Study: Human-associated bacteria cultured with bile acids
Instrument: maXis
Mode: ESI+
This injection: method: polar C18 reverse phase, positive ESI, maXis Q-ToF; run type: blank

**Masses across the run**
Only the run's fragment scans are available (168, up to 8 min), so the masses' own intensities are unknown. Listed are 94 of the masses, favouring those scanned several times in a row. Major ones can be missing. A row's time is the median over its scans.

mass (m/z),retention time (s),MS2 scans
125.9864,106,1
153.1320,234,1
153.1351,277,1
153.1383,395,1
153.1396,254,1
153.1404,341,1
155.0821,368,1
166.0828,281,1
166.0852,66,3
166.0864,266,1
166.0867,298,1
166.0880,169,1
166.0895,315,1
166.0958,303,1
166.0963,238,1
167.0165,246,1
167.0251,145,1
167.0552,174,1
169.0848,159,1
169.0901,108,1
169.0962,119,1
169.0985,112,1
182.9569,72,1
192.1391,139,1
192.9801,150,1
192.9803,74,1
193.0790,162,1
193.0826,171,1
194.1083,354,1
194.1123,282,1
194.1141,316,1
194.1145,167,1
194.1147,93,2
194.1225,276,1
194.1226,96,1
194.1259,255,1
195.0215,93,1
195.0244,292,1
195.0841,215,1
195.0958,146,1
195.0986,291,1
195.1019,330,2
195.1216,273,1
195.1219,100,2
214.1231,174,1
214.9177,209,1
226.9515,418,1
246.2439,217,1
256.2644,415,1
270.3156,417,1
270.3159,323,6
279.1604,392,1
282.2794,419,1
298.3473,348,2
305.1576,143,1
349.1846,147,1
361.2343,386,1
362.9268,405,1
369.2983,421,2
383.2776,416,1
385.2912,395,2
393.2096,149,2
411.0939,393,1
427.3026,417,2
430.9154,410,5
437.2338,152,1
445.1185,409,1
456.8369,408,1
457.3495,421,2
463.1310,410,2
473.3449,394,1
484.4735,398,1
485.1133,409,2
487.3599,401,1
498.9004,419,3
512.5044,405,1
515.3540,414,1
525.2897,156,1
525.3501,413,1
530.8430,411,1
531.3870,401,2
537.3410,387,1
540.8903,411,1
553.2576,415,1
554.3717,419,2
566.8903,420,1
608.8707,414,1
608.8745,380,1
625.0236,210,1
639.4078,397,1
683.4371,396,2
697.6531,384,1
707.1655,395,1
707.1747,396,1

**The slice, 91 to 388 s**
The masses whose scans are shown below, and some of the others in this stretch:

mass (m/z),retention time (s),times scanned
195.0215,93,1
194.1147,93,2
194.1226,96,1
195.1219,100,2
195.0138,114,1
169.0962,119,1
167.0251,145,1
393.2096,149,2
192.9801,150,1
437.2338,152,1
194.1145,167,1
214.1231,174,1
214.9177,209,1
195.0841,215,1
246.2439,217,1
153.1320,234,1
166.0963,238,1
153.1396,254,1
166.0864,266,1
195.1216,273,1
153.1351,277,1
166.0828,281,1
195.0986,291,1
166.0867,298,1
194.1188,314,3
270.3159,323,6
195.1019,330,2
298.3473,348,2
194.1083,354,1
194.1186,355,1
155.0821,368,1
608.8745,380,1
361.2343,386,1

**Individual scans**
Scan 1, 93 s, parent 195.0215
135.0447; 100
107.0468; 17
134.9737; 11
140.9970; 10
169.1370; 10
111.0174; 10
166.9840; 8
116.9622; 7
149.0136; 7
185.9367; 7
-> Tentative formulas, best first: C8H7N2O2S+ 0.18.

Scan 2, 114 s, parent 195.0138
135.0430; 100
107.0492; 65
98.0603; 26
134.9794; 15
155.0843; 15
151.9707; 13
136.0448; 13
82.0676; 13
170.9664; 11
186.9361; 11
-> Unassigned.

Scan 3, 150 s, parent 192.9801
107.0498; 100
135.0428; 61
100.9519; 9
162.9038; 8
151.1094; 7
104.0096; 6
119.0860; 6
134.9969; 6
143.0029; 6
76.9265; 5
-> Not annotated.

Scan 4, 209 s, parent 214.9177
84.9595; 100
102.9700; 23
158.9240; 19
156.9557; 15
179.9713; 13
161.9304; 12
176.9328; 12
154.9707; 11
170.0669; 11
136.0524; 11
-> Likely inorganic or metal-containing ion.

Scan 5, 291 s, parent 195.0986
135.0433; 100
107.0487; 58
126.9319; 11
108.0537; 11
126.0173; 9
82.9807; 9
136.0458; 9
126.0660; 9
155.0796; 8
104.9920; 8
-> By mass alone: 126.0660 C5H8N3O+.

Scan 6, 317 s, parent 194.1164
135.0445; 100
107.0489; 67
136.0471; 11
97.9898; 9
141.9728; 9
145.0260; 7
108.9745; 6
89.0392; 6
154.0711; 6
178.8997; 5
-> The ion is C11H16NO2+. This scan alone may not settle the call.
Structure candidates for C11H16NO2 [M]+, most likely first: (4-carboxyphenyl)methyl-trimethylazanium, C[N+](C)(C)Cc1ccc(C(=O)O)cc1: 0.24 | none of these: 0.76
Annotated peaks: 135.0445 = C8H7O2+ | 107.0489 = C7H7O+ | 89.0392 = C7H5+

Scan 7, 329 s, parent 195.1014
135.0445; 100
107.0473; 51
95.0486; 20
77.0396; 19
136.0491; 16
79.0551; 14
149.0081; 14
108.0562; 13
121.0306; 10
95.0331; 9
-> Ion C11H15O3+, likely [M+H]+ of C11H14O3; structure open.
Annotated peaks: 135.0445 = C8H7O2+ | 108.0562 = C7H8O+• | 95.0486 = C6H7O+ | 79.0551 = C6H7+

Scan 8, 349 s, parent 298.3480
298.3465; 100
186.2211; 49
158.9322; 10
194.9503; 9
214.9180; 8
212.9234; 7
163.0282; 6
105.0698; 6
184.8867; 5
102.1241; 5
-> The ion is C20H44N+. This scan alone may not settle the call.

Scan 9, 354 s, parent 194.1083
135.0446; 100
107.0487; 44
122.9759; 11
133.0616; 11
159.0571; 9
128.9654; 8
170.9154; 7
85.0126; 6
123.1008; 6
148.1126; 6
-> No annotation.

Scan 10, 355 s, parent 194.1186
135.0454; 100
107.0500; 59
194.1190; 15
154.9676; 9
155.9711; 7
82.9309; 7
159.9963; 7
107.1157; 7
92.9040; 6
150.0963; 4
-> The ion is C11H16NO2+. This scan alone may not settle the call.

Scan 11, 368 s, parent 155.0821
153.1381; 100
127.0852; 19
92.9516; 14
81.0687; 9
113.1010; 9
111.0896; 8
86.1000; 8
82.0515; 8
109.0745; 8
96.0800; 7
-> Ion formula probably C7H11N2O2+. This scan alone may not settle the call. Some main peaks are unassigned, so the spectrum may be mixed.

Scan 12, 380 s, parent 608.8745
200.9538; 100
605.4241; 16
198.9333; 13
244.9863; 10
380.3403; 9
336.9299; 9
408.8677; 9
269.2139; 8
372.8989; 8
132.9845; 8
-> Likely inorganic or metal-containing ion.

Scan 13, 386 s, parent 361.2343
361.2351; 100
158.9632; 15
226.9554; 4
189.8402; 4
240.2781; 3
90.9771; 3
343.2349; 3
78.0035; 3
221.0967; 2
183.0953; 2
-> Ion formula probably C20H34NaO4+. This scan alone may not settle the call.

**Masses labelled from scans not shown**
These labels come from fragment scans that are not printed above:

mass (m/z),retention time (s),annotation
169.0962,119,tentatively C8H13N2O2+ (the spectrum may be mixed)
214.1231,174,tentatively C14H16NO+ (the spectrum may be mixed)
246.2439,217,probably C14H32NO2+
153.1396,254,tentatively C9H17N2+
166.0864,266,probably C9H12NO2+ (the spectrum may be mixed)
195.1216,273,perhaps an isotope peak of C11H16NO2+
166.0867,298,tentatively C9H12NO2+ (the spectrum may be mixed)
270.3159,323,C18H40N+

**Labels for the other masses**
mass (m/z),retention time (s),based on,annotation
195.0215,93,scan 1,no label
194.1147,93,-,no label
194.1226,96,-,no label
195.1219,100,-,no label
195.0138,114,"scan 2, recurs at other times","no label (perhaps background, or a peak's tail)"
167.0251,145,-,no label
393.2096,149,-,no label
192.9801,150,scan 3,no label
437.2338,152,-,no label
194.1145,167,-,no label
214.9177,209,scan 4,probably an inorganic or metal-containing ion
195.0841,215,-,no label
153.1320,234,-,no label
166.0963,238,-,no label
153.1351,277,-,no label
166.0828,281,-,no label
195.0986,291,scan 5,no label
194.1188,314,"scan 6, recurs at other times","probably C11H16NO2+ (perhaps background, or a peak's tail)"
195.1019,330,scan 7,probably C11H14O3 [M+H]+
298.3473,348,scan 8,probably C20H44N+
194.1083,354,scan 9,no label
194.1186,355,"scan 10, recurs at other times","probably C11H16NO2+ (perhaps background, or a peak's tail)"
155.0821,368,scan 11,tentatively C7H11N2O2+ (the spectrum may be mixed)
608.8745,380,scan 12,probably an inorganic or metal-containing ion
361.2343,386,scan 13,tentatively C20H34NaO4+